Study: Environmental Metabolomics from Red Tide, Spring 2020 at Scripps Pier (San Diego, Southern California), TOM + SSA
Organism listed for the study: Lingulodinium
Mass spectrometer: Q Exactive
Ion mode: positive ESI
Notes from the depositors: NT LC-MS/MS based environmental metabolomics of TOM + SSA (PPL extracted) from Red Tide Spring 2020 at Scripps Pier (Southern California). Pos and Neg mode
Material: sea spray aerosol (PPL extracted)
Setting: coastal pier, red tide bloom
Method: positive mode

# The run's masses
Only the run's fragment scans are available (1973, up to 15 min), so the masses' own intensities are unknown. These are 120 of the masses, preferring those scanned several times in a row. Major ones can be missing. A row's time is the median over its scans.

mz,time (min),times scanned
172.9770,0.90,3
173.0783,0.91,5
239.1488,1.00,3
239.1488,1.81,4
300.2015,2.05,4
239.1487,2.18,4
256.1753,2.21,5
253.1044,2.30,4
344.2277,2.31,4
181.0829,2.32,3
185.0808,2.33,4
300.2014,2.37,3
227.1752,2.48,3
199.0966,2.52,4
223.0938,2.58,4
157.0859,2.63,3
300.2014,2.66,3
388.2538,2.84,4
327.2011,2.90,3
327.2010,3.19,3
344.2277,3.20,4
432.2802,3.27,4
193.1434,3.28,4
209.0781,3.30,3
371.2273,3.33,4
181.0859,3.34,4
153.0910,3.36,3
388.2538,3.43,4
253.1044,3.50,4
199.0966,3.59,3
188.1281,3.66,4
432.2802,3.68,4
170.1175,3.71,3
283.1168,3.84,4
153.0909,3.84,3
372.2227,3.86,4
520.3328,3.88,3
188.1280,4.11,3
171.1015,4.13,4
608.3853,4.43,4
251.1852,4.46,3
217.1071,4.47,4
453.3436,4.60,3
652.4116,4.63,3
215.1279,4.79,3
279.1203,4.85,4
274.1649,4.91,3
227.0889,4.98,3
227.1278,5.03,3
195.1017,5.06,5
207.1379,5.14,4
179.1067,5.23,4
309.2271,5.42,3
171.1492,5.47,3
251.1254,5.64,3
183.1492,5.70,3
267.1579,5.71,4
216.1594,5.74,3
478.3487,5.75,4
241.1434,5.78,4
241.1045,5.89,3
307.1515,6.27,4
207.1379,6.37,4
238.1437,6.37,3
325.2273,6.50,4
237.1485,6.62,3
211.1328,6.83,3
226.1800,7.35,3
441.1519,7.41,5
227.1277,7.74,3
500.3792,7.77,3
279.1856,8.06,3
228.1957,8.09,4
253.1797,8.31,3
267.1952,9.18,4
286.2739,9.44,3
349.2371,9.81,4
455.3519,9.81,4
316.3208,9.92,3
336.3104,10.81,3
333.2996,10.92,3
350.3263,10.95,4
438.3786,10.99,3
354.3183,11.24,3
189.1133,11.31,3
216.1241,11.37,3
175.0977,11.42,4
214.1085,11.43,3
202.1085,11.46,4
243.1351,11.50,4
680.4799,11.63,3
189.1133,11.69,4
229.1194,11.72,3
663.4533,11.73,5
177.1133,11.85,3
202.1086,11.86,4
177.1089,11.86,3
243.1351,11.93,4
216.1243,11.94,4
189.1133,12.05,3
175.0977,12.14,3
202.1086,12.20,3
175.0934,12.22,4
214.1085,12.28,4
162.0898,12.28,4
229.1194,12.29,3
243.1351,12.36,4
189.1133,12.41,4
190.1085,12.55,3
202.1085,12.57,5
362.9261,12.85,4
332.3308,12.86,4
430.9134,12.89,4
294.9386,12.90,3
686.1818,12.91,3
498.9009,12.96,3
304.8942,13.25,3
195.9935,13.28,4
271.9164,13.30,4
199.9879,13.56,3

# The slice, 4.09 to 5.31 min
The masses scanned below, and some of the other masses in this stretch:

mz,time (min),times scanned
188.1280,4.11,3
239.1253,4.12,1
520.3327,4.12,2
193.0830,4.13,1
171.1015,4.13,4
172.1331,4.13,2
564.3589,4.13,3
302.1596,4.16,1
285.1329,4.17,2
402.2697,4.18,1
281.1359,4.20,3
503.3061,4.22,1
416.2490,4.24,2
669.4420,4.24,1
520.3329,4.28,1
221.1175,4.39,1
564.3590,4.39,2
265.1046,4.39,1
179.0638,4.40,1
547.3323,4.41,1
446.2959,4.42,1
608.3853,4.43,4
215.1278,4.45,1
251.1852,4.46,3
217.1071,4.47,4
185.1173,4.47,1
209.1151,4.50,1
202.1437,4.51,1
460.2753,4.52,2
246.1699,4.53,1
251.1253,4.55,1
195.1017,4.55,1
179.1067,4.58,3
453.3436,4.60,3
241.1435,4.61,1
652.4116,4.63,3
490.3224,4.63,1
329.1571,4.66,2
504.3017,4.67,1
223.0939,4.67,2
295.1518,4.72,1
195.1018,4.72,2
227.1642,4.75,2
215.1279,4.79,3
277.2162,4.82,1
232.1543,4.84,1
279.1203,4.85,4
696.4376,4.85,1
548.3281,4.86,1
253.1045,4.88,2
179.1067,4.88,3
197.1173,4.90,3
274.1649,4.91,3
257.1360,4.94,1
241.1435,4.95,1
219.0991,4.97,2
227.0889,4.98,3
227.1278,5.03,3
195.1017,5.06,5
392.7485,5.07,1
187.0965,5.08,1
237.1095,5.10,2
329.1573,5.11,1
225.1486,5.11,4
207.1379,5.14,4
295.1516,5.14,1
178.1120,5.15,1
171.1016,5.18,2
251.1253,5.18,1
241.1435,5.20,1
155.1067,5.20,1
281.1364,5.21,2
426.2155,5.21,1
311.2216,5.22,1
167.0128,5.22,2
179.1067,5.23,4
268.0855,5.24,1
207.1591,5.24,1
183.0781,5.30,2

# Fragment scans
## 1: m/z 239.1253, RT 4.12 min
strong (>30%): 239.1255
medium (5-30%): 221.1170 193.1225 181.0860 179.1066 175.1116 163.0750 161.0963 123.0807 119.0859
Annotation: Likely formula C11H20O4 ([M+Na]+, ion C11H20NaO4+). This scan alone may not settle the call. Confidence 0.81.
Annotated peaks: 119.0859 C9H11+ | 123.0807 C8H11O+ | 161.0963 C11H13O+ | 179.1066 C11H15O2+ | 239.1255 C11H20NaO4+ precursor

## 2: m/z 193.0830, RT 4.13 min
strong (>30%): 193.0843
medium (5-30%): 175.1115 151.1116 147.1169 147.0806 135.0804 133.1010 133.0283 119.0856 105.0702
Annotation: Tentative composition C9H14NaO3+.

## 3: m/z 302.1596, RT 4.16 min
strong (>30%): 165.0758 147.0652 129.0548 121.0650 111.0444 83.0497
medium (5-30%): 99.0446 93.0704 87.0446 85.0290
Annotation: Likely formula C14H20O6 ([M+NH4]+, ion C14H24NO6+). Confidence 0.95.
Annotated peaks: 83.0497 C5H7O+ | 85.0290 C4H5O2+ | 87.0446 C4H7O2+ | 93.0704 C7H9+ | 99.0446 C5H7O2+ | 111.0444 C6H7O2+ | 121.0650 C8H9O+ | 129.0548 C6H9O3+ | 147.0652 C6H11O4+ | 165.0758 C6H13O5+

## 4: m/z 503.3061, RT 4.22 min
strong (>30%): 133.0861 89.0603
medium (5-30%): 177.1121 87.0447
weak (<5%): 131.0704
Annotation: [M+H]+, C22H46O12, OCCOCCOCCOCCOCCOCCOCCOCCOCCOCCOCCO, undecaethylene glycol [level 2].
Annotated peaks: 87.0447 C4H7O2+ | 89.0603 C4H9O2+ (piece *CCOCCO) | 131.0704 C6H11O3+ | 133.0861 C6H13O3+ (piece *CCOCCOCCO) | 177.1121 C8H17O4+ (piece *CCOCCOCCOCCO)

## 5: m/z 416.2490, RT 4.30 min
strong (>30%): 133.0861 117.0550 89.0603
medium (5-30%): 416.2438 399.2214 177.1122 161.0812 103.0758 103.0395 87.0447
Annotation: Likely formula C17H34O10 ([M+NH4]+, ion C17H38NO10+). Confidence 0.96.
Chance of each structure for C17H34O10 [M+NH4]+: COC(=O)COCCOCCOCCOCCOCCOCCOCCO 0.21 | O=COCCOCCOCCOCCOCCOCCOCCOCCO (in silico) 0.10 | O=C(O)CCOCCOCCOCCOCCOCCOCCOCCO 0.05 | something else 0.64
Annotated peaks: 87.0447 C4H7O2+ | 89.0603 C4H9O2+ | 103.0395 C4H7O3+ | 103.0758 C5H11O2+ | 117.0550 C5H9O3+ | 133.0861 C6H13O3+ | 161.0812 C7H13O4+ | 177.1122 C8H17O4+

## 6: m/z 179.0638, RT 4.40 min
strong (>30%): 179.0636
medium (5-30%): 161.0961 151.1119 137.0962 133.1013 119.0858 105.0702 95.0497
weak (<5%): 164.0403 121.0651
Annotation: Tentative composition C9H11N2S+. The call may need more than this one scan.

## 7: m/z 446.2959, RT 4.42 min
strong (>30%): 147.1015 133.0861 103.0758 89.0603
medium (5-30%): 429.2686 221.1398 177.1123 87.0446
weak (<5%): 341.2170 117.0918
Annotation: Likely formula C19H40O10 ([M+NH4]+, ion C19H44NO10+). Confidence 0.98.
Chance of each structure for C19H40O10 [M+NH4]+: nonaethylene glycol monomethyl ether, COCCOCCOCCOCCOCCOCCOCCOCCOCCO 0.50 | something else 0.50
Annotated peaks: 87.0446 C4H7O2+ | 89.0603 C4H9O2+ | 103.0758 C5H11O2+ | 133.0861 C6H13O3+ | 147.1015 C7H15O3+ | 177.1123 C8H17O4+ | 221.1398 C10H21O5+

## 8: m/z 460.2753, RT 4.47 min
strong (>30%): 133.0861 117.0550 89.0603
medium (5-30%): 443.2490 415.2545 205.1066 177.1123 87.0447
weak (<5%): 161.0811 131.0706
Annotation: Likely formula C19H38O11 ([M+NH4]+, ion C19H42NO11+). Confidence 0.94. Likely class: Carboxylic acids and derivatives.
Chance of each structure for C19H38O11 [M+NH4]+: O=COCCOCCOCCOCCOCCOCCOCCOCCOCCO (in silico) 0.18 | O=C(O)CCOCCOCCOCCOCCOCCOCCOCCOCCO 0.12 | something else 0.70
Annotated peaks: 87.0447 C4H7O2+ | 89.0603 C4H9O2+ | 117.0550 C5H9O3+ | 133.0861 C6H13O3+ | 161.0811 C7H13O4+ | 177.1123 C8H17O4+ | 415.2545 C18H39O10+ | 443.2490 C19H39O11+

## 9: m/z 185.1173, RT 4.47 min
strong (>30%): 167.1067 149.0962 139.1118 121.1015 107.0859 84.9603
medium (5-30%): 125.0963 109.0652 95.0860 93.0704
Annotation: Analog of Loliolide (CC1(C)CC(O)CC2(C)OC(=O)C=C12); mass difference -12.0000, -C. (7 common, 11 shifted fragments) That gives C10H16O3 ([M+H]+). The formula is firmer than the structure.
Annotated peaks: 93.0704 C7H9+ | 95.0860 C7H11+ | 107.0859 C8H11+ | 109.0652 C7H9O+ | 121.1015 C9H13+ | 125.0963 C8H13O+ | 139.1118 C9H15O+ | 149.0962 C10H13O+ | 167.1067 C10H15O2+

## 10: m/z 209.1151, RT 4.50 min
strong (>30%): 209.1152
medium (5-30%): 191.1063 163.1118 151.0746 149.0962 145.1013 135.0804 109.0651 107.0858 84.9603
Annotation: Tentative composition C10H18NaO3+. The call may need more than this one scan. Confidence 0.72.
Annotated peaks: 107.0858 C8H11+ | 109.0651 C7H9O+ | 135.0804 C9H11O+ | 149.0962 C10H13O+ | 209.1152 C10H18NaO3+ precursor

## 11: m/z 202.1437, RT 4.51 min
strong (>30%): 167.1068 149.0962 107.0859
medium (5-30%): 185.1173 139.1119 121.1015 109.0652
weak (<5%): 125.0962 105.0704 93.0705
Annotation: Elutes with scan 9, and the two masses fit one molecule, C10H16O3, as [M+H]+ there and [M+NH4]+ here. The ion is then C10H20NO3+.
Annotated peaks: 107.0859 C8H11+ | 109.0652 C7H9O+ | 125.0962 C8H13O+ | 139.1119 C9H15O+ | 149.0962 C10H13O+ | 167.1068 C10H15O2+ | 185.1173 C10H17O3+

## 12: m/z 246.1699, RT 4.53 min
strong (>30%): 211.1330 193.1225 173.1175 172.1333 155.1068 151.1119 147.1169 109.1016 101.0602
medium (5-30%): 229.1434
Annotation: Ion formula C12H24NO4+; adduct and structure open. Confidence 1.00.
Annotated peaks: 101.0602 C5H9O2+ | 109.1016 C8H13+ | 147.1169 C11H15+ | 151.1119 C10H15O+ | 155.1068 C9H15O2+ | 172.1333 C9H18NO2+ | 173.1175 C9H17O3+ | 193.1225 C12H17O2+ | 211.1330 C12H19O3+ | 229.1434 C12H21O4+

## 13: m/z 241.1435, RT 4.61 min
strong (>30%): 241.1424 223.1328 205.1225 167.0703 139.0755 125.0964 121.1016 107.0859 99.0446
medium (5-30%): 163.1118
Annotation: Mass differences fit H2O to 223.1328, 2 H2O to 205.1225. Formula candidates: C13H21O4+, score 0.96. The first would be C13H20O4 as [M+H]+. Assuming C13H21O4+: fragment formulas: 223.1328 C13H19O3+, 205.1225 C13H17O2+, 167.0703 C9H11O3+, 163.1118 C11H15O+, 139.0755 C8H11O2+, 125.0964 C8H13O+, 121.1016 C9H13+, 107.0859 C8H11+, 99.0446 C5H7O2+. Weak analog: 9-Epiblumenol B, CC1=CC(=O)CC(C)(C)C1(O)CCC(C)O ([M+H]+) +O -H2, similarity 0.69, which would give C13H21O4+.

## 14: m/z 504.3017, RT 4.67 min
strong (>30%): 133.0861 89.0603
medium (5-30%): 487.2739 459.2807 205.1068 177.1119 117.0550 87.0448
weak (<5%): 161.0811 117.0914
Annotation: Likely formula C21H42O12 ([M+NH4]+, ion C21H46NO12+). Confidence 0.98.
Chance of each structure for C21H42O12 [M+NH4]+: O=C(O)CCOCCOCCOCCOCCOCCOCCOCCOCCOCCO 0.15 | COC(=O)COCCOCCOCCOCCOCCOCCOCCOCCOCCO 0.07 | something else 0.78
Annotated peaks: 87.0448 C4H7O2+ | 89.0603 C4H9O2+ | 117.0550 C5H9O3+ | 133.0861 C6H13O3+ | 161.0811 C7H13O4+ | 177.1119 C8H17O4+ | 205.1068 C9H17O5+ | 459.2807 C20H43O11+

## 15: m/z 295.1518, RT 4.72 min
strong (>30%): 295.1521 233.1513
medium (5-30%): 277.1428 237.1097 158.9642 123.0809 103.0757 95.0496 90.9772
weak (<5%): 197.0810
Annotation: Ion formula C14H24NaO5+; adduct and structure open. This ion alone may not settle the call. Confidence 0.96.
Annotated peaks: 95.0496 C6H7O+ | 103.0757 C5H11O2+ | 123.0809 C8H11O+ | 197.0810 C10H13O4+ | 233.1513 C13H22NaO2+ | 237.1097 C11H18NaO4+ | 277.1428 C14H22NaO4+ | 295.1521 C14H24NaO5+ precursor

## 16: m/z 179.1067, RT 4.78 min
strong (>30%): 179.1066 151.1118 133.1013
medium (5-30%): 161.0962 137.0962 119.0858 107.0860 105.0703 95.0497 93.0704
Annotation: Ion formula C11H15O2+; adduct and structure open. Possibly formed in the source. Confidence 1.00.
Annotated peaks: 93.0704 C7H9+ | 95.0497 C6H7O+ | 105.0703 C8H9+ | 107.0860 C8H11+ | 119.0858 C9H11+ | 133.1013 C10H13+ | 137.0962 C9H13O+ | 151.1118 C10H15O+ | 161.0962 C11H13O+ | 179.1066 C11H15O2+ precursor

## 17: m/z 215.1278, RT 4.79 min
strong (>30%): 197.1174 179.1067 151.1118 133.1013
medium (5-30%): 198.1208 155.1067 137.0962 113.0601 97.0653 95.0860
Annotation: Ion formula C11H19O4+; adduct and structure open. Possibly formed in the source. Confidence 1.00.
Annotated peaks: 95.0860 C7H11+ | 97.0653 C6H9O+ | 113.0601 C6H9O2+ | 133.1013 C10H13+ | 137.0962 C9H13O+ | 151.1118 C10H15O+ | 155.1067 C9H15O2+ | 179.1067 C11H15O2+ | 197.1174 C11H17O3+

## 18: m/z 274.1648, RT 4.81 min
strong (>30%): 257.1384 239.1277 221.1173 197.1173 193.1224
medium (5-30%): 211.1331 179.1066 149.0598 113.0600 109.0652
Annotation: Likely formula C13H20O5 ([M+NH4]+, ion C13H24NO5+). Confidence 0.94.
Chance of each structure for C13H20O5 [M+NH4]+: CC1CC(C)(C2OC(=O)C(C)C(O)C2C)OC1=O 0.37 | CC(=O)C1(C)CC2(O)CC(C)(C(C)=O)OC2(C)O1 0.08 | something else 0.55
Annotated peaks: 109.0652 C7H9O+ | 113.0600 C6H9O2+ | 149.0598 C9H9O2+ | 179.1066 C11H15O2+ | 193.1224 C12H17O2+ | 197.1173 C11H17O3+ | 211.1331 C12H19O3+ | 221.1173 C13H17O3+ | 239.1277 C13H19O4+ | 257.1384 C13H21O5+

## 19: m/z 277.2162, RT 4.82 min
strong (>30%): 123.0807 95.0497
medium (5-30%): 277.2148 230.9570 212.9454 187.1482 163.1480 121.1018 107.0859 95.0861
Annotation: Likely formula C18H28O2 ([M+H]+, ion C18H29O2+). Confidence 0.85.
Chance of each structure for C18H28O2 [M+H]+: Bolandiol, CC12CCC3C4CCC(O)C=C4CCC3C1CCC2O 0.11 | something else 0.89
Annotated peaks: 95.0497 C6H7O+ | 95.0861 C7H11+ | 107.0859 C8H11+ | 121.1018 C9H13+ | 123.0807 C8H11O+ | 163.1480 C12H19+ | 187.1482 C14H19+ | 277.2148 C18H29O2+ precursor

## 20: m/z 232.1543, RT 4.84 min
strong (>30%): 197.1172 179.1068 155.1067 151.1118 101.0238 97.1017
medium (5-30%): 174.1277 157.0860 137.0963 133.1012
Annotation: Likely formula C11H18O4 ([M+NH4]+, ion C11H22NO4+). Confidence 0.94.
Annotated peaks: 97.1017 C7H13+ | 101.0238 C4H5O3+ | 133.1012 C10H13+ | 137.0963 C9H13O+ | 151.1118 C10H15O+ | 155.1067 C9H15O2+ | 157.0860 C8H13O3+ | 179.1068 C11H15O2+ | 197.1172 C11H17O3+

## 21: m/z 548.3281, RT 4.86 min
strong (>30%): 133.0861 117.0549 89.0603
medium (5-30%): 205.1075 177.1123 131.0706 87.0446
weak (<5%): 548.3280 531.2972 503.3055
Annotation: Likely formula C23H46O13 ([M+NH4]+, ion C23H50NO13+). Confidence 0.98.
Chance of each structure for C23H46O13 [M+NH4]+: O=C(O)CCOCCOCCOCCOCCOCCOCCOCCOCCOCCOCCO 0.20 | COC(=O)COCCOCCOCCOCCOCCOCCOCCOCCOCCOCCO 0.12 | O=COCCOCCOCCOCCOCCOCCOCCOCCOCCOCCOCCO (in silico) 0.11 | something else 0.57
Annotated peaks: 87.0446 C4H7O2+ | 89.0603 C4H9O2+ | 117.0549 C5H9O3+ | 131.0706 C6H11O3+ | 133.0861 C6H13O3+ | 177.1123 C8H17O4+ | 205.1075 C9H17O5+ | 548.3280 C23H50NO13+ precursor

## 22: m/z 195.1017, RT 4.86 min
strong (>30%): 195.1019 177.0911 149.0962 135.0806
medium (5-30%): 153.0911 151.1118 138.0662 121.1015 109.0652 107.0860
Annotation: Ion formula C11H15O3+; adduct and structure open. Confidence 1.00.
Annotated peaks: 107.0860 C8H11+ | 109.0652 C7H9O+ | 121.1015 C9H13+ | 135.0806 C9H11O+ | 149.0962 C10H13O+ | 151.1118 C10H15O+ | 153.0911 C9H13O2+ | 177.0911 C11H13O2+ | 195.1019 C11H15O3+ precursor

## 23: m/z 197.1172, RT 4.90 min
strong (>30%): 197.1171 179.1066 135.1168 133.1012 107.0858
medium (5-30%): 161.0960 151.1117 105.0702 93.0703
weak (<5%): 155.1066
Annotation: Putatively Loliolide (C11H16O3, [M+H]+): CC1(C)CC(O)CC2(C)OC(=O)C=C12 No standard was run, so an isomer is possible.
Annotated peaks: 93.0703 C7H9+ | 105.0702 C8H9+ | 107.0858 C8H11+ | 133.1012 C10H13+ | 135.1168 C10H15+ | 151.1117 C10H15O+ | 161.0960 C11H13O+ | 179.1066 C11H15O2+ | 197.1171 C11H17O3+ precursor

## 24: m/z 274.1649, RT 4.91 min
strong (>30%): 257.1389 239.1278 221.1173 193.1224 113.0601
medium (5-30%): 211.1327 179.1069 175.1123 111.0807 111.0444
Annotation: Ion formula C13H24NO5+; adduct and structure open. Confidence 1.00.
Annotated peaks: 111.0444 C6H7O2+ | 111.0807 C7H11O+ | 113.0601 C6H9O2+ | 175.1123 C12H15O+ | 179.1069 C11H15O2+ | 193.1224 C12H17O2+ | 211.1327 C12H19O3+ | 221.1173 C13H17O3+ | 239.1278 C13H19O4+ | 257.1389 C13H21O5+

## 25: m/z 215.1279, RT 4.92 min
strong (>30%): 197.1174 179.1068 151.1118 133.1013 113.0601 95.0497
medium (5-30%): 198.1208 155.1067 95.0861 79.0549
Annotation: Comes out with scan 20, and together they fit one molecule, C11H18O4, as [M+NH4]+ there and [M+H]+ here. The ion is then C11H19O4+.
Annotated peaks: 79.0549 C6H7+ | 95.0497 C6H7O+ | 95.0861 C7H11+ | 113.0601 C6H9O2+ | 133.1013 C10H13+ | 151.1118 C10H15O+ | 155.1067 C9H15O2+ | 179.1068 C11H15O2+ | 197.1174 C11H17O3+

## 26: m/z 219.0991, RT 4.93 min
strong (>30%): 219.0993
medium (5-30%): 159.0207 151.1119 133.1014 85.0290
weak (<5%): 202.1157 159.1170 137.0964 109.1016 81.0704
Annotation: Ion formula C11H16NaO3+; adduct and structure open. This ion alone may not settle the call. Confidence 0.98.
Annotated peaks: 81.0704 C6H9+ | 85.0290 C4H5O2+ | 109.1016 C8H13+ | 133.1014 C10H13+ | 137.0964 C9H13O+ | 151.1119 C10H15O+ | 219.0993 C11H16NaO3+ precursor

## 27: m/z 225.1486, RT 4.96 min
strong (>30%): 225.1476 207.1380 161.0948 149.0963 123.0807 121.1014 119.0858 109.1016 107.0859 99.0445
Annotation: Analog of 7-methylidene-10-oxo-4-propan-2-ylundec-5-enoic acid (C=C(C=CC(CCC(=O)O)C(C)C)CCC(C)=O); mass difference -28.0313, -C2H4. 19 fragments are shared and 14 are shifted. So [M+H]+ of C13H20O3. The link is tentative.
Annotated peaks: 99.0445 C5H7O2+ | 107.0859 C8H11+ | 109.1016 C8H13+ | 119.0858 C9H11+ | 121.1014 C9H13+ | 123.0807 C8H11O+ | 149.0963 C10H13O+ | 207.1380 C13H19O2+ | 225.1476 C13H21O3+ precursor

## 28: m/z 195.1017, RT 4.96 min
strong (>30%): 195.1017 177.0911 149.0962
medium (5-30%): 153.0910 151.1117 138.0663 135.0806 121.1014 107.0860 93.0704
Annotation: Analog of Terrecyclic Acid (C=C1C(=O)CC2C3CCC(C(=O)O)C12CC3(C)C); mass difference -54.0470, -C4H6. 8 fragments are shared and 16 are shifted. Ion C11H15O3+, neutral C11H14O3. Treat the relationship as a lead only.
Annotated peaks: 93.0704 C7H9+ | 107.0860 C8H11+ | 121.1014 C9H13+ | 135.0806 C9H11O+ | 149.0962 C10H13O+ | 153.0910 C9H13O2+ | 177.0911 C11H13O2+ | 195.1017 C11H15O3+ precursor

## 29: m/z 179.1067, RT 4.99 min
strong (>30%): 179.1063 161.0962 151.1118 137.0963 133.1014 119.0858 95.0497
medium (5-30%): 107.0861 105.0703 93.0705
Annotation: Comes out with scan 20, and together they fit one molecule, C11H18O4, as [M+NH4]+ there and [M+H-2H2O]+ here. That would make the ion C11H15O2+.
Annotated peaks: 93.0705 C7H9+ | 95.0497 C6H7O+ | 105.0703 C8H9+ | 107.0861 C8H11+ | 119.0858 C9H11+ | 133.1014 C10H13+ | 137.0963 C9H13O+ | 151.1118 C10H15O+ | 161.0962 C11H13O+ | 179.1063 C11H15O2+ precursor

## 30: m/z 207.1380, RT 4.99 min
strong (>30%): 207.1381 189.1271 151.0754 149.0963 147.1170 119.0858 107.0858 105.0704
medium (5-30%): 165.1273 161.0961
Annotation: Ion formula C13H19O2+; adduct and structure open. Confidence 1.00.
Annotated peaks: 105.0704 C8H9+ | 107.0858 C8H11+ | 119.0858 C9H11+ | 147.1170 C11H15+ | 149.0963 C10H13O+ | 151.0754 C9H11O2+ | 161.0961 C11H13O+ | 165.1273 C11H17O+ | 189.1271 C13H17O+ | 207.1381 C13H19O2+ precursor

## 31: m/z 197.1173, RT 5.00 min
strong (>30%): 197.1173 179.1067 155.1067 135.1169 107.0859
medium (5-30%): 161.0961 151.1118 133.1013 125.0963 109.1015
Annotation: Ion formula C11H17O3+; adduct and structure open. Confidence 1.00.
Annotated peaks: 107.0859 C8H11+ | 109.1015 C8H13+ | 125.0963 C8H13O+ | 133.1013 C10H13+ | 135.1169 C10H15+ | 151.1118 C10H15O+ | 155.1067 C9H15O2+ | 161.0961 C11H13O+ | 179.1067 C11H15O2+ | 197.1173 C11H17O3+ precursor

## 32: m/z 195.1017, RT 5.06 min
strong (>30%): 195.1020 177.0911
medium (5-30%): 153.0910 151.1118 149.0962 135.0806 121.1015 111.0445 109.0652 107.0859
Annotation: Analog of Terrecyclic Acid (C=C1C(=O)CC2C3CCC(C(=O)O)C12CC3(C)C); mass difference -54.0470, -C4H6. 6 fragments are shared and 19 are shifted. So [M+H]+ of C11H14O3. Treat the relationship as a lead only.
Annotated peaks: 107.0859 C8H11+ | 109.0652 C7H9O+ | 111.0445 C6H7O2+ | 121.1015 C9H13+ | 135.0806 C9H11O+ | 149.0962 C10H13O+ | 153.0910 C9H13O2+ | 177.0911 C11H13O2+ | 195.1020 C11H15O3+ precursor

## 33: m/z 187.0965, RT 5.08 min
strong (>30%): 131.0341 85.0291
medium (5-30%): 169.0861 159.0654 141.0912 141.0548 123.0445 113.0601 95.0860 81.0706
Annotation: Ion formula C9H15O4+; adduct and structure open. Confidence 1.00.
Annotated peaks: 81.0706 C6H9+ | 85.0291 C4H5O2+ | 95.0860 C7H11+ | 113.0601 C6H9O2+ | 123.0445 C7H7O2+ | 131.0341 C5H7O4+ | 141.0548 C7H9O3+ | 141.0912 C8H13O2+ | 159.0654 C7H11O4+ | 169.0861 C9H13O3+

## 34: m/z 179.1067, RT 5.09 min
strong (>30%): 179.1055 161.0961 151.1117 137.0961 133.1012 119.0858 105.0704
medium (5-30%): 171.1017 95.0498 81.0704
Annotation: Ion formula C11H15O2+; adduct and structure open. Confidence 1.00.
Annotated peaks: 81.0704 C6H9+ | 95.0498 C6H7O+ | 105.0704 C8H9+ | 119.0858 C9H11+ | 133.1012 C10H13+ | 137.0961 C9H13O+ | 151.1117 C10H15O+ | 161.0961 C11H13O+ | 179.1055 C11H15O2+ precursor

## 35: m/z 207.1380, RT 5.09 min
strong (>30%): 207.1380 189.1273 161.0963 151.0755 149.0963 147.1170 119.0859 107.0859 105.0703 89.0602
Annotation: Ion formula C13H19O2+; adduct and structure open. Confidence 1.00.
Annotated peaks: 105.0703 C8H9+ | 107.0859 C8H11+ | 119.0859 C9H11+ | 147.1170 C11H15+ | 149.0963 C10H13O+ | 151.0755 C9H11O2+ | 161.0963 C11H13O+ | 189.1273 C13H17O+ | 207.1380 C13H19O2+ precursor

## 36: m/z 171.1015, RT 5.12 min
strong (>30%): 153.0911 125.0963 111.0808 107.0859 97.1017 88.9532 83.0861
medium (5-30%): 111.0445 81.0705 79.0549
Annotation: Ion formula C9H15O3+; adduct and structure open. Confidence 1.00.
Annotated peaks: 79.0549 C6H7+ | 81.0705 C6H9+ | 83.0861 C6H11+ | 97.1017 C7H13+ | 107.0859 C8H11+ | 111.0445 C6H7O2+ | 111.0808 C7H11O+ | 125.0963 C8H13O+ | 153.0911 C9H13O2+

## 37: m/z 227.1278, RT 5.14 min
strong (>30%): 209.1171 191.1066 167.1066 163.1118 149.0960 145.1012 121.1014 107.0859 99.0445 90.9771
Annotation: Likely formula C12H18O4 ([M+H]+, ion C12H19O4+). Confidence 0.88.
Annotated peaks: 99.0445 C5H7O2+ | 107.0859 C8H11+ | 121.1014 C9H13+ | 145.1012 C11H13+ | 149.0960 C10H13O+ | 163.1118 C11H15O+ | 167.1066 C10H15O2+ | 191.1066 C12H15O2+ | 209.1171 C12H17O3+

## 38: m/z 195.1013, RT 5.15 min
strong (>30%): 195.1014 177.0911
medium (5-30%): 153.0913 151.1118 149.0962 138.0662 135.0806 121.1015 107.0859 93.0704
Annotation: Ion formula C11H15O3+; adduct and structure open. Confidence 1.00.
Annotated peaks: 93.0704 C7H9+ | 107.0859 C8H11+ | 121.1015 C9H13+ | 135.0806 C9H11O+ | 149.0962 C10H13O+ | 151.1118 C10H15O+ | 153.0913 C9H13O2+ | 177.0911 C11H13O2+ | 195.1014 C11H15O3+ precursor

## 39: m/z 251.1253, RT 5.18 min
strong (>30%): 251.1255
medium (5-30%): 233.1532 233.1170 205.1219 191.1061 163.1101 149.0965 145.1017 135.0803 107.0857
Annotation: Likely formula C12H20O4 ([M+Na]+, ion C12H20NaO4+). Confidence 0.75.
Annotated peaks: 107.0857 C8H11+ | 135.0803 C9H11O+ | 145.1017 C11H13+ | 149.0965 C10H13O+ | 163.1101 C9H16NaO+ | 251.1255 C12H20NaO4+ precursor

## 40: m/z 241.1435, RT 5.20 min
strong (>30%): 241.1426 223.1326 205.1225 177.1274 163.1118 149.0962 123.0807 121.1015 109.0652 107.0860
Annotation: Mass differences fit H2O to 223.1326, 2 H2O to 205.1225, CH2O2 + H2O to 177.1274. Low-mass fragments fit 163.1118 C11H15O+, 149.0962 C10H13O+, 123.0807 C8H11O+, 121.1015 C9H13+, 109.0652 C7H9O+, 107.0860 C8H11+.

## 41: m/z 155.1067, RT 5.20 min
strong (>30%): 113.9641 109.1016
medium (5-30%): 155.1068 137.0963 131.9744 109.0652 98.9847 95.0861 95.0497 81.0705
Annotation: Ion formula C9H15O2+; adduct and structure open. Confidence 1.00.
Annotated peaks: 81.0705 C6H9+ | 95.0497 C6H7O+ | 95.0861 C7H11+ | 109.0652 C7H9O+ | 109.1016 C8H13+ | 137.0963 C9H13O+ | 155.1068 C9H15O2+ precursor

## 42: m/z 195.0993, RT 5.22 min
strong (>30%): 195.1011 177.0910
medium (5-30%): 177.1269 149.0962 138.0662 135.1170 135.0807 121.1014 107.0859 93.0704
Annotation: Tentative composition C9H16NaO3+. Confidence 0.59.
Annotated peaks: 93.0704 C7H9+ | 107.0859 C8H11+ | 121.1014 C9H13+ | 135.0807 C9H11O+ | 195.1011 C9H16NaO3+ precursor

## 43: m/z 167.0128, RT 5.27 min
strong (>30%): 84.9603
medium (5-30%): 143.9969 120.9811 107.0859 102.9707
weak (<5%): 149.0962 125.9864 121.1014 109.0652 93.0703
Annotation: Reads as inorganic or metal-containing ion. Confidence 0.80.

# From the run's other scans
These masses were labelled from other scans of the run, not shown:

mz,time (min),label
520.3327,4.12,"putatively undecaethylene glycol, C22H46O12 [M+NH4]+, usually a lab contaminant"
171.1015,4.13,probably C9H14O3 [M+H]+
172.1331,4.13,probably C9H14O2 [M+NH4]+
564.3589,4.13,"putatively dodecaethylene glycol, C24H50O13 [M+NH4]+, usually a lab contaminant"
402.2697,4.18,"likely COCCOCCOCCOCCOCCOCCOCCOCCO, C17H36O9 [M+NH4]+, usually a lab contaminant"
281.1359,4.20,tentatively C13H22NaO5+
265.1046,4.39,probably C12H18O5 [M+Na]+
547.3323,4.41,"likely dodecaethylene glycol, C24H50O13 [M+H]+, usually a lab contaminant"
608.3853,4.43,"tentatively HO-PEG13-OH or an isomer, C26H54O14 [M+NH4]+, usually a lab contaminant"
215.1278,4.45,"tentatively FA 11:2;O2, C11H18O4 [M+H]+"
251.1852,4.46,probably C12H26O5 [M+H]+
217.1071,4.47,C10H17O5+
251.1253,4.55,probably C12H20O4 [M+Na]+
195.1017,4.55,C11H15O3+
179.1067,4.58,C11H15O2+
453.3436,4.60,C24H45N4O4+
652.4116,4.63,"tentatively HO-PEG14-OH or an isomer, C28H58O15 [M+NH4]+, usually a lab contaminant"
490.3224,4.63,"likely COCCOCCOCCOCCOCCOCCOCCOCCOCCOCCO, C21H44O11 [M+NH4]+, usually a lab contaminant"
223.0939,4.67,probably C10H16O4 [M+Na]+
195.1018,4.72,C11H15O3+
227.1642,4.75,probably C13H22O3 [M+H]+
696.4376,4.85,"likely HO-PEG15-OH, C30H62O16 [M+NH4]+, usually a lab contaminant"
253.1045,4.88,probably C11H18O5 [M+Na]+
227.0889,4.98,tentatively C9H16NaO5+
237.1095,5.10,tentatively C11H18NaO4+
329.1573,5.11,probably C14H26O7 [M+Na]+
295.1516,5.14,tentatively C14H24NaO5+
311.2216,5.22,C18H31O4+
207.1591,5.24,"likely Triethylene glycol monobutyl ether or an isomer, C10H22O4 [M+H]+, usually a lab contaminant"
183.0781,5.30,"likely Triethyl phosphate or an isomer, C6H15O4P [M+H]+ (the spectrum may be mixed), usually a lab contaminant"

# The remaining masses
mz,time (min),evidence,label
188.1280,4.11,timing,probably [M+NH4]+ of the molecule that gives 171.1015 (C9H14O3)
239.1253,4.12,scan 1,probably C11H20O4 [M+Na]+
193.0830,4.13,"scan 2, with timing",probably [M+Na]+ of the molecule that gives 171.1015 (C9H14O3)
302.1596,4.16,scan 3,probably C14H20O6 [M+NH4]+
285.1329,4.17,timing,probably [M+H]+ of the molecule that gives 302.1596 (C14H20O6)
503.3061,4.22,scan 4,"putatively undecaethylene glycol, C22H46O12 [M+H]+, usually a lab contaminant"
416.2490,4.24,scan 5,"probably C17H34O10 [M+NH4]+, in a PEG-type series, so probably a contaminant"
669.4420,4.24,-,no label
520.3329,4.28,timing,"probably [M+NH4]+ of the molecule that gives 503.3061 (putatively undecaethylene glycol), usually a lab contaminant"
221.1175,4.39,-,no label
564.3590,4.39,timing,"probably [M+NH4]+ of the molecule that gives 547.3323 (likely dodecaethylene glycol), usually a lab contaminant"
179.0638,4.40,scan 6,tentatively C9H11N2S+
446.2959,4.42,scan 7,"probably C19H40O10 [M+NH4]+, in a PEG-type series, so probably a contaminant"
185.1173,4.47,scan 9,probably C10H16O3 [M+H]+
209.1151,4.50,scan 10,tentatively C10H18NaO3+
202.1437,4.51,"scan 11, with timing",probably [M+NH4]+ of the molecule that gives 185.1173 (C10H16O3)
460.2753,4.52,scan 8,"probably C19H38O11 [M+NH4]+, in a PEG-type series, so probably a contaminant"
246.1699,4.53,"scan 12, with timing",probably [M+NH4]+ of the molecule that gives 251.1253 (C12H20O4)
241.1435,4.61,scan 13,no label
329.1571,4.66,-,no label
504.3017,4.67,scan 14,"probably C21H42O12 [M+NH4]+, in a PEG-type series, so probably a contaminant"
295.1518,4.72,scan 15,probably C14H24NaO5+
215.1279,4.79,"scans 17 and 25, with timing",probably [M+H]+ of the molecule that gives 232.1543 (C11H18O4)
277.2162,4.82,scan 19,probably C18H28O2 [M+H]+
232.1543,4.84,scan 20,probably C11H18O4 [M+NH4]+
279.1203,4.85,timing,probably [M+Na]+ of the molecule that gives 274.1649 (C13H20O5)
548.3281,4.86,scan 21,"probably C23H46O13 [M+NH4]+, in a PEG-type series, so probably a contaminant"
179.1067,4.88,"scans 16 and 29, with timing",probably [M+H-2H2O]+ of the molecule that gives 232.1543 (C11H18O4)
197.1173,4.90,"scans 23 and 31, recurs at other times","putatively Loliolide, C11H16O3 [M+H]+ (perhaps background, or a peak's tail)"
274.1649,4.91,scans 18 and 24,probably C13H20O5 [M+NH4]+
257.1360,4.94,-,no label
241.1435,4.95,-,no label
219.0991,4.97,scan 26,probably C11H16NaO3+
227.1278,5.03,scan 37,probably C12H18O4 [M+H]+
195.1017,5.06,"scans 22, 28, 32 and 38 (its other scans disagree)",probably C11H14O3 [M+H]+
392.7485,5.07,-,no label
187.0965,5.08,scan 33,C9H15O4+
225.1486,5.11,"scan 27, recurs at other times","probably C13H20O3 [M+H]+ (perhaps background, or a peak's tail)"
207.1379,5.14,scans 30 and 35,C13H19O2+
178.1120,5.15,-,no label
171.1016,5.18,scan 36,C9H15O3+
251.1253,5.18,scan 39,probably C12H20O4 [M+Na]+
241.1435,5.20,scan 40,no label
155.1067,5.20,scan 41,C9H15O2+
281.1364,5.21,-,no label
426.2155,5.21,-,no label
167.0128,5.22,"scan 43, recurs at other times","probably an inorganic or metal-containing ion (perhaps background, or a peak's tail)"
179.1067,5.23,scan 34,C11H15O2+
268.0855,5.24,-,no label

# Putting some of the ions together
- At 4.13 min, 3 masses probably come from one molecule, C9H14O3: 171.1015 [M+H]+, 193.0830 [M+Na]+ and 188.1280 [M+NH4]+.
- At 4.16 min, 2 masses probably come from one molecule, C14H20O6: 302.1596 [M+NH4]+ and 285.1329 [M+H]+.
- At 4.22 min, 2 masses probably come from one molecule, putatively undecaethylene glycol (C22H46O12), usually a lab contaminant: 503.3061 [M+H]+ and 520.3329 [M+NH4]+.
- At 4.41 min, 2 masses probably come from one molecule, likely dodecaethylene glycol (C24H50O13), usually a lab contaminant: 547.3323 [M+H]+ and 564.3590 [M+NH4]+.
- At 4.47 min, 2 masses probably come from one molecule, C10H16O3: 185.1173 [M+H]+ and 202.1437 [M+NH4]+.
- At 4.55 min, 2 masses probably come from one molecule, C12H20O4: 251.1253 [M+Na]+ and 246.1699 [M+NH4]+.
- At 4.84 min, 3 masses probably come from one molecule, C11H18O4: 232.1543 [M+NH4]+, 215.1279 [M+H]+ and 179.1067 [M+H-2H2O]+.
- At 4.91 min, 2 masses probably come from one molecule, C13H20O5: 274.1649 [M+NH4]+ and 279.1203 [M+Na]+.